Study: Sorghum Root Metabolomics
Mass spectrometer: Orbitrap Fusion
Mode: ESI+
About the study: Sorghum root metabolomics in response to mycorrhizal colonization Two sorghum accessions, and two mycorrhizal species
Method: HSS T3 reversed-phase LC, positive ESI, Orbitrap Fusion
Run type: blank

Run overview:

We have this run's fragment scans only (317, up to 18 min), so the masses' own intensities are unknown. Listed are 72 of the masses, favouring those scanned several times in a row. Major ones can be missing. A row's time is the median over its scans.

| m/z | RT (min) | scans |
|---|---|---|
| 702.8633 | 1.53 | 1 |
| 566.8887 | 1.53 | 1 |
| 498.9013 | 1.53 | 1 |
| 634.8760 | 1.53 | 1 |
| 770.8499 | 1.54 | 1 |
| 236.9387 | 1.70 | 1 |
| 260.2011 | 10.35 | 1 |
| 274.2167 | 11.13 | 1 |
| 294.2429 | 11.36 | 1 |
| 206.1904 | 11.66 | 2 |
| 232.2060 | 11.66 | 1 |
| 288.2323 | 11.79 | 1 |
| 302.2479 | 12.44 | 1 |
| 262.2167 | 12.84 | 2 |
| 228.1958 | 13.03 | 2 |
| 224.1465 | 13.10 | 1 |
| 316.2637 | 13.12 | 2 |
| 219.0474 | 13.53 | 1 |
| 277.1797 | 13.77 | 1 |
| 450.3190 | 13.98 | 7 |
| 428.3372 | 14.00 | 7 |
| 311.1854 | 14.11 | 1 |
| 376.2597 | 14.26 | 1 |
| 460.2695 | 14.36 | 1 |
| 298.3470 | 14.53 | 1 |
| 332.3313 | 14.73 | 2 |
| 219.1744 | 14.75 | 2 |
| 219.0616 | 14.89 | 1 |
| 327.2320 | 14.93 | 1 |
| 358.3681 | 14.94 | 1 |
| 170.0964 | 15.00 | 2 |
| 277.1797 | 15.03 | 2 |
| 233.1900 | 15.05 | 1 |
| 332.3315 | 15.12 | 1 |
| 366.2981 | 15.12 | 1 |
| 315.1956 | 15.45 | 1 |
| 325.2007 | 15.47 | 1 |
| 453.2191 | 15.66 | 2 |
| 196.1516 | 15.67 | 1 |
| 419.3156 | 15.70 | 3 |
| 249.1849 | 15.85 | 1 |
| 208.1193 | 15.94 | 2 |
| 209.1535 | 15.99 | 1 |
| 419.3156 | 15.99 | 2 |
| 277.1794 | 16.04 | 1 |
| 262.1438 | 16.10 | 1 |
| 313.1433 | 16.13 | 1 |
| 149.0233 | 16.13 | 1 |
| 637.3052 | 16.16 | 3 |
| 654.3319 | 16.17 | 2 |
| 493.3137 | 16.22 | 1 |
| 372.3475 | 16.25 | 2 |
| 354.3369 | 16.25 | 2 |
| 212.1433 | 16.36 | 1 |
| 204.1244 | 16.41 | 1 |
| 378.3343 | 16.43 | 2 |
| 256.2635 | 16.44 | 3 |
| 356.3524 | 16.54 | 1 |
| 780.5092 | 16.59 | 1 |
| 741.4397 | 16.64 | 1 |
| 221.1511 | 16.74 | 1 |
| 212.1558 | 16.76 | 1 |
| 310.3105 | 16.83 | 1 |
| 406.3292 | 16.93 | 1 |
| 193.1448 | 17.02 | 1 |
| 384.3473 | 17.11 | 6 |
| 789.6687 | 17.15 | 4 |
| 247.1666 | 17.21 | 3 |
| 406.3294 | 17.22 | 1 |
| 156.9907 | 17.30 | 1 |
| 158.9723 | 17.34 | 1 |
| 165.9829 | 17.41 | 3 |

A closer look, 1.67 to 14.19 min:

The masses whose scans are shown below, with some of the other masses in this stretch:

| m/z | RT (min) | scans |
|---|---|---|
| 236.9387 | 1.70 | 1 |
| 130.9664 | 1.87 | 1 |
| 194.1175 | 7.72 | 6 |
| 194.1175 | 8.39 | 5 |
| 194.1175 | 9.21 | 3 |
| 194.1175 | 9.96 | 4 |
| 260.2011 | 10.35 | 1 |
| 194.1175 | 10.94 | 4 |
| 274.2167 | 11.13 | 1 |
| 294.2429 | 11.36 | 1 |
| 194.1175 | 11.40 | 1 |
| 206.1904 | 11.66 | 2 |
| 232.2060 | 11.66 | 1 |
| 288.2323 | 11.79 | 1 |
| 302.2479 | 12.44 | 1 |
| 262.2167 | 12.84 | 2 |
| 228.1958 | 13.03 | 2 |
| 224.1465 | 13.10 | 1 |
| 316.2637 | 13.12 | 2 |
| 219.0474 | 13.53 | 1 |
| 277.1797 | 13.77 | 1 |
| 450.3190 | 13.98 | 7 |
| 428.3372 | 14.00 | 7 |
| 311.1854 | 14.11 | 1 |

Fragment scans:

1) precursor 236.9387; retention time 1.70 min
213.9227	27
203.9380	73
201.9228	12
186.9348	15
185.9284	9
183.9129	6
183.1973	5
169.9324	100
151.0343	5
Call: Reads as inorganic or metal-containing ion.

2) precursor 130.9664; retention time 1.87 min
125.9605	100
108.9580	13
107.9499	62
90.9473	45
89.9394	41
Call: Reads as inorganic or metal-containing ion.

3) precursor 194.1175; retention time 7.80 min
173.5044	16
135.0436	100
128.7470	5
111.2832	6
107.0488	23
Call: The ion is C11H16NO2+.
Peak formulas, by exact mass:
m/z 107.0488 C7H7O+ loss of C4H9NO
m/z 135.0436 C8H7O2+ loss of C3H9N

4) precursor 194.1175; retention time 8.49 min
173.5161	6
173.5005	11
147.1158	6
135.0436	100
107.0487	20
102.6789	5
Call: The ion is C11H16NO2+.
Peak formulas, by exact mass:
m/z 107.0487 C7H7O+ loss of C4H9NO
m/z 135.0436 C8H7O2+ loss of C3H9N

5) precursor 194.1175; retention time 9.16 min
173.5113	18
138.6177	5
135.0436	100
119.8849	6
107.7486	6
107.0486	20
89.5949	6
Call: The ion is C11H16NO2+.
Peak formulas, by exact mass:
m/z 107.0486 C7H7O+ loss of C4H9NO
m/z 135.0436 C8H7O2+ loss of C3H9N

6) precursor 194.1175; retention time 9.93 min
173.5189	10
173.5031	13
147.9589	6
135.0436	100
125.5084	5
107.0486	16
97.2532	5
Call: The ion is C11H16NO2+.
Peak formulas, by exact mass:
m/z 107.0486 C7H7O+ loss of C4H9NO
m/z 135.0436 C8H7O2+ loss of C3H9N

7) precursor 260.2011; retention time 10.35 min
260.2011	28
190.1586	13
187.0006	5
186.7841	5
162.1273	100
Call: Likely formula C17H25NO ([M+H]+, ion C17H26NO+).
Ranked candidates for C17H25NO [M+H]+:
Vesamicol, OC1CCCCC1N1CCC(c2ccccc2)CC1: 36%
not listed: 64%
Peak formulas, by exact mass:
m/z 162.1273 C11H16N+ loss of C6H10O
m/z 190.1586 C13H20N+ loss of C4H6O
m/z 260.2011 C17H26NO+ (precursor)

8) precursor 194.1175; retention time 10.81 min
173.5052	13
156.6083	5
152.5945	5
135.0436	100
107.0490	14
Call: The ion is C11H16NO2+.
Peak formulas, by exact mass:
m/z 107.0490 C7H7O+ loss of C4H9NO
m/z 135.0436 C8H7O2+ loss of C3H9N

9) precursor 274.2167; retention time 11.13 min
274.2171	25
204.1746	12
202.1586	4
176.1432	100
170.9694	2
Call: Likely formula C18H27NO ([M+H]+, ion C18H28NO+).
Peak formulas, by exact mass:
m/z 176.1432 C12H18N+ loss of C6H10O
m/z 202.1586 C14H20N+ loss of C4H8O
m/z 204.1746 C14H22N+ loss of C4H6O
m/z 274.2171 C18H28NO+ (precursor)

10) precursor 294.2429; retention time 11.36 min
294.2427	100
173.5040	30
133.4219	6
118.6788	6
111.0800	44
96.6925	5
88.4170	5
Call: The ion is C18H32NO2+. This scan alone may not settle the call.

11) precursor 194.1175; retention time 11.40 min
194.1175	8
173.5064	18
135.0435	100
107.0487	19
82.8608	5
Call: The ion is C11H16NO2+.
Peak formulas, by exact mass:
m/z 107.0487 C7H7O+ loss of C4H9NO
m/z 135.0435 C8H7O2+ loss of C3H9N
m/z 194.1175 C11H16NO2+ (precursor)

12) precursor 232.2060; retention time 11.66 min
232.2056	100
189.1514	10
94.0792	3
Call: Likely formula C16H25N ([M+H]+, ion C16H26N+). This scan alone may not settle the call.
Peak formulas, by exact mass:
m/z 189.1514 C13H19N+•
m/z 232.2056 C16H26N+ (precursor)

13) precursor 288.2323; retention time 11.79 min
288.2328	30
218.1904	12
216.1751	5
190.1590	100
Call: Likely formula C19H29NO ([M+H]+, ion C19H30NO+).
Peak formulas, by exact mass:
m/z 190.1590 C13H20N+ loss of C6H10O
m/z 218.1904 C15H24N+ loss of C4H6O
m/z 288.2328 C19H30NO+ (precursor)

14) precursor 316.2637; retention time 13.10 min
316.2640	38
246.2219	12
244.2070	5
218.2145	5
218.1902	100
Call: The ion is C21H34NO+.
Peak formulas, by exact mass:
m/z 218.1902 C15H24N+ loss of C6H10O
m/z 316.2640 C21H34NO+ (precursor)

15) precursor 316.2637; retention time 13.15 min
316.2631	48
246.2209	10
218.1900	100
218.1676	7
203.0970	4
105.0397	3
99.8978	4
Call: Tentative composition C21H34NO+.
Peak formulas, by exact mass:
m/z 218.1900 C15H24N+ loss of C6H10O
m/z 246.2209 C17H28N+ loss of C4H6O
m/z 316.2631 C21H34NO+ (precursor)

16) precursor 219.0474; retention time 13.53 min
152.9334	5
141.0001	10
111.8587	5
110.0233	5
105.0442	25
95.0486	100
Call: Likely Diphenylsulfone, O=S(=O)(c1ccccc1)c1ccccc1 (C12H10O2S, [M+H]+). Class: Benzene and substituted derivatives.
Ranked candidates for C12H10O2S [M+H]+:
Diphenylsulfone, O=S(=O)(c1ccccc1)c1ccccc1: 85%
not listed: 15%
Peak formulas, by exact mass:
m/z 95.0486 C6H7O+ loss of C6H4OS
m/z 141.0001 C6H5O2S+ from *S(=O)(=O)c1ccccc1

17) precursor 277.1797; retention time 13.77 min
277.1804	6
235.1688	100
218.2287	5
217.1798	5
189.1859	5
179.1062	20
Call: Likely formula C17H24O3 ([M+H]+, ion C17H25O3+).
Peak formulas, by exact mass:
m/z 179.1062 C11H15O2+ loss of C6H10O
m/z 235.1688 C15H23O2+ loss of C2H2O
m/z 277.1804 C17H25O3+ (precursor)

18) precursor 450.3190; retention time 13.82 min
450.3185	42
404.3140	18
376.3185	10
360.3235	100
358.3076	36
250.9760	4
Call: The ion is C24H45NNaO5+. Another ion of the same compound would help confirm this.
Peak formulas, by exact mass:
m/z 358.3076 C22H41NNaO+ loss of C2H4O4
m/z 360.3235 C22H43NNaO+ loss of C2H2O4
m/z 450.3185 C24H45NNaO5+ (precursor)

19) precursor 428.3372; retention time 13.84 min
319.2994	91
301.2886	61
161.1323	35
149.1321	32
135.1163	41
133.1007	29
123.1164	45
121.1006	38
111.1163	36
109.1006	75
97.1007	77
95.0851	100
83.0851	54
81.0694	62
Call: The ion is C24H46NO5+.
Peak formulas, by exact mass:
m/z 81.0694 C6H9+
m/z 83.0851 C6H11+
m/z 95.0851 C7H11+
m/z 97.1007 C7H13+
m/z 109.1006 C8H13+
m/z 111.1163 C8H15+
m/z 121.1006 C9H13+
m/z 123.1164 C9H15+
m/z 133.1007 C10H13+
m/z 135.1163 C10H15+
m/z 149.1321 C11H17+
m/z 161.1323 C12H17+
m/z 301.2886 C22H37+
m/z 319.2994 C22H39O+ loss of C2H7NO4

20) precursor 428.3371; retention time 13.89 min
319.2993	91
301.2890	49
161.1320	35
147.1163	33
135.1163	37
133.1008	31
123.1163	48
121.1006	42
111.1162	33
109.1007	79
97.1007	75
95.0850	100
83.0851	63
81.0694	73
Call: The ion is C24H46NO5+.
Peak formulas, by exact mass:
m/z 81.0694 C6H9+
m/z 83.0851 C6H11+
m/z 95.0850 C7H11+
m/z 97.1007 C7H13+
m/z 109.1007 C8H13+
m/z 111.1162 C8H15+
m/z 121.1006 C9H13+
m/z 123.1163 C9H15+
m/z 133.1008 C10H13+
m/z 135.1163 C10H15+
m/z 147.1163 C11H15+
m/z 161.1320 C12H17+
m/z 319.2993 C22H39O+ loss of C2H7NO4

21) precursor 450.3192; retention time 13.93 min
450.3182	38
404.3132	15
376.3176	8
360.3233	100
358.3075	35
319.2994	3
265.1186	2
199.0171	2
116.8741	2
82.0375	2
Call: The ion is C24H45NNaO5+. Another ion of the same compound would help confirm this.
Peak formulas, by exact mass:
m/z 358.3075 C22H41NNaO+ loss of C2H4O4
m/z 360.3233 C22H43NNaO+ loss of C2H2O4
m/z 376.3176 C22H43NNaO2+ loss of C2H2O3
m/z 404.3132 C23H43NNaO3+ loss of CH2O2
m/z 450.3182 C24H45NNaO5+ (precursor)

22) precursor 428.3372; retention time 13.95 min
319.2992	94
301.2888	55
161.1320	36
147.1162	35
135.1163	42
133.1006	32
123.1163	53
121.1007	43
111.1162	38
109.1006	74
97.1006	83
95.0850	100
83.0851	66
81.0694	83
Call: The ion is C24H46NO5+.
Peak formulas, by exact mass:
m/z 81.0694 C6H9+
m/z 83.0851 C6H11+
m/z 95.0850 C7H11+
m/z 97.1006 C7H13+
m/z 109.1006 C8H13+
m/z 111.1162 C8H15+
m/z 121.1007 C9H13+
m/z 123.1163 C9H15+
m/z 133.1006 C10H13+
m/z 135.1163 C10H15+
m/z 147.1162 C11H15+
m/z 161.1320 C12H17+
m/z 301.2888 C22H37+
m/z 319.2992 C22H39O+ loss of C2H7NO4

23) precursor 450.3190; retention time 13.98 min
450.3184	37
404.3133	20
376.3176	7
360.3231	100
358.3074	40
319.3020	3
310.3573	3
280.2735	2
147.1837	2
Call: The ion is C24H45NNaO5+. Another ion of the same compound would help confirm this.
Peak formulas, by exact mass:
m/z 358.3074 C22H41NNaO+ loss of C2H4O4
m/z 360.3231 C22H43NNaO+ loss of C2H2O4
m/z 376.3176 C22H43NNaO2+ loss of C2H2O3
m/z 404.3133 C23H43NNaO3+ loss of CH2O2
m/z 450.3184 C24H45NNaO5+ (precursor)

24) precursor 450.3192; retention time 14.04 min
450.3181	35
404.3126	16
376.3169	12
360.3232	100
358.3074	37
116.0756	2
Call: The ion is C24H45NNaO5+. Another ion of the same compound would help confirm this.
Peak formulas, by exact mass:
m/z 358.3074 C22H41NNaO+ loss of C2H4O4
m/z 360.3232 C22H43NNaO+ loss of C2H2O4
m/z 376.3169 C22H43NNaO2+ loss of C2H2O3
m/z 404.3126 C23H43NNaO3+ loss of CH2O2
m/z 450.3181 C24H45NNaO5+ (precursor)

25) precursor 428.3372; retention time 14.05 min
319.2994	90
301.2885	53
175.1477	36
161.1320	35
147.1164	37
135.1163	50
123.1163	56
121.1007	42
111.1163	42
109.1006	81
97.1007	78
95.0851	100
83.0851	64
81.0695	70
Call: The ion is C24H46NO5+.
Peak formulas, by exact mass:
m/z 81.0695 C6H9+
m/z 83.0851 C6H11+
m/z 95.0851 C7H11+
m/z 97.1007 C7H13+
m/z 109.1006 C8H13+
m/z 111.1163 C8H15+
m/z 121.1007 C9H13+
m/z 123.1163 C9H15+
m/z 135.1163 C10H15+
m/z 147.1164 C11H15+
m/z 161.1320 C12H17+
m/z 175.1477 C13H19+
m/z 301.2885 C22H37+
m/z 319.2994 C22H39O+ loss of C2H7NO4

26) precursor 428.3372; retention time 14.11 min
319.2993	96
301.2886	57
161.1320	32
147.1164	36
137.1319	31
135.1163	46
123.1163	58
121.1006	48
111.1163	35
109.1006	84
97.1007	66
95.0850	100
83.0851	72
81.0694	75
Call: The ion is C24H46NO5+.
Peak formulas, by exact mass:
m/z 81.0694 C6H9+
m/z 83.0851 C6H11+
m/z 95.0850 C7H11+
m/z 97.1007 C7H13+
m/z 109.1006 C8H13+
m/z 111.1163 C8H15+
m/z 121.1006 C9H13+
m/z 123.1163 C9H15+
m/z 135.1163 C10H15+
m/z 137.1319 C10H17+
m/z 147.1164 C11H15+
m/z 161.1320 C12H17+
m/z 301.2886 C22H37+
m/z 319.2993 C22H39O+ loss of C2H7NO4

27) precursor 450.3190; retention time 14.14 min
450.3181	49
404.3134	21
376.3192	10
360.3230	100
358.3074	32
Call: The ion is C24H45NNaO5+. Another ion of the same compound would help confirm this.
Peak formulas, by exact mass:
m/z 358.3074 C22H41NNaO+ loss of C2H4O4
m/z 360.3230 C22H43NNaO+ loss of C2H2O4
m/z 376.3192 C24H42NO2+
m/z 450.3181 C24H45NNaO5+ (precursor)

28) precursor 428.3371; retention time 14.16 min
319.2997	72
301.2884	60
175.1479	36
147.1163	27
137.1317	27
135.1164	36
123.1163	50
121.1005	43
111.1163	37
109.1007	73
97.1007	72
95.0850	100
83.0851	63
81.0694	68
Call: The ion is C24H46NO5+.
Peak formulas, by exact mass:
m/z 81.0694 C6H9+
m/z 83.0851 C6H11+
m/z 95.0850 C7H11+
m/z 97.1007 C7H13+
m/z 109.1007 C8H13+
m/z 111.1163 C8H15+
m/z 121.1005 C9H13+
m/z 123.1163 C9H15+
m/z 135.1164 C10H15+
m/z 137.1317 C10H17+
m/z 147.1163 C11H15+
m/z 175.1479 C13H19+
m/z 301.2884 C22H37+

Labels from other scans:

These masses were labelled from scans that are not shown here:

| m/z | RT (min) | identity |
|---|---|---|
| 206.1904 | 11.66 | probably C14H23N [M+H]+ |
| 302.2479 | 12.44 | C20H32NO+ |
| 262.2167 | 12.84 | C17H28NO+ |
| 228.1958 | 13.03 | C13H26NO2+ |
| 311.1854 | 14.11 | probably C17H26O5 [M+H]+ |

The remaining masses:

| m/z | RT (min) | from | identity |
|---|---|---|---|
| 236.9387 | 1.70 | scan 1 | probably an inorganic or metal-containing ion |
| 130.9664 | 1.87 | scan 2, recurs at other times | probably an inorganic or metal-containing ion (perhaps background, or a peak's tail) |
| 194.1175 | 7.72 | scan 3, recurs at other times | C11H16NO2+ (perhaps background, or a peak's tail) |
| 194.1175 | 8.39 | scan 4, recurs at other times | C11H16NO2+ (perhaps background, or a peak's tail) |
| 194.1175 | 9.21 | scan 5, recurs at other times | C11H16NO2+ (perhaps background, or a peak's tail) |
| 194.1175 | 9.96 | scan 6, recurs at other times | C11H16NO2+ (perhaps background, or a peak's tail) |
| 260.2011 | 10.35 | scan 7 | probably C17H25NO [M+H]+ |
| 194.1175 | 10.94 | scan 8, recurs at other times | C11H16NO2+ (perhaps background, or a peak's tail) |
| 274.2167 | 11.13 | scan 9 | probably C18H27NO [M+H]+ |
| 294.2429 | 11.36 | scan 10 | probably C18H32NO2+ |
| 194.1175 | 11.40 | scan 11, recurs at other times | C11H16NO2+ (perhaps background, or a peak's tail) |
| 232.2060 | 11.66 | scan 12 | probably C16H25N [M+H]+ |
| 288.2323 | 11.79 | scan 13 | probably C19H29NO [M+H]+ |
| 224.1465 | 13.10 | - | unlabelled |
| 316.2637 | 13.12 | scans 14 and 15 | C21H34NO+ |
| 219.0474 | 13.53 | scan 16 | likely Diphenylsulfone, C12H10O2S [M+H]+, usually a lab contaminant |
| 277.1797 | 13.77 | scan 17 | probably C17H24O3 [M+H]+ |
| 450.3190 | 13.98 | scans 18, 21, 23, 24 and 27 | probably C24H45NNaO5+ |
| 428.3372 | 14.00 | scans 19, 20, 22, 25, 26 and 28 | C24H46NO5+ |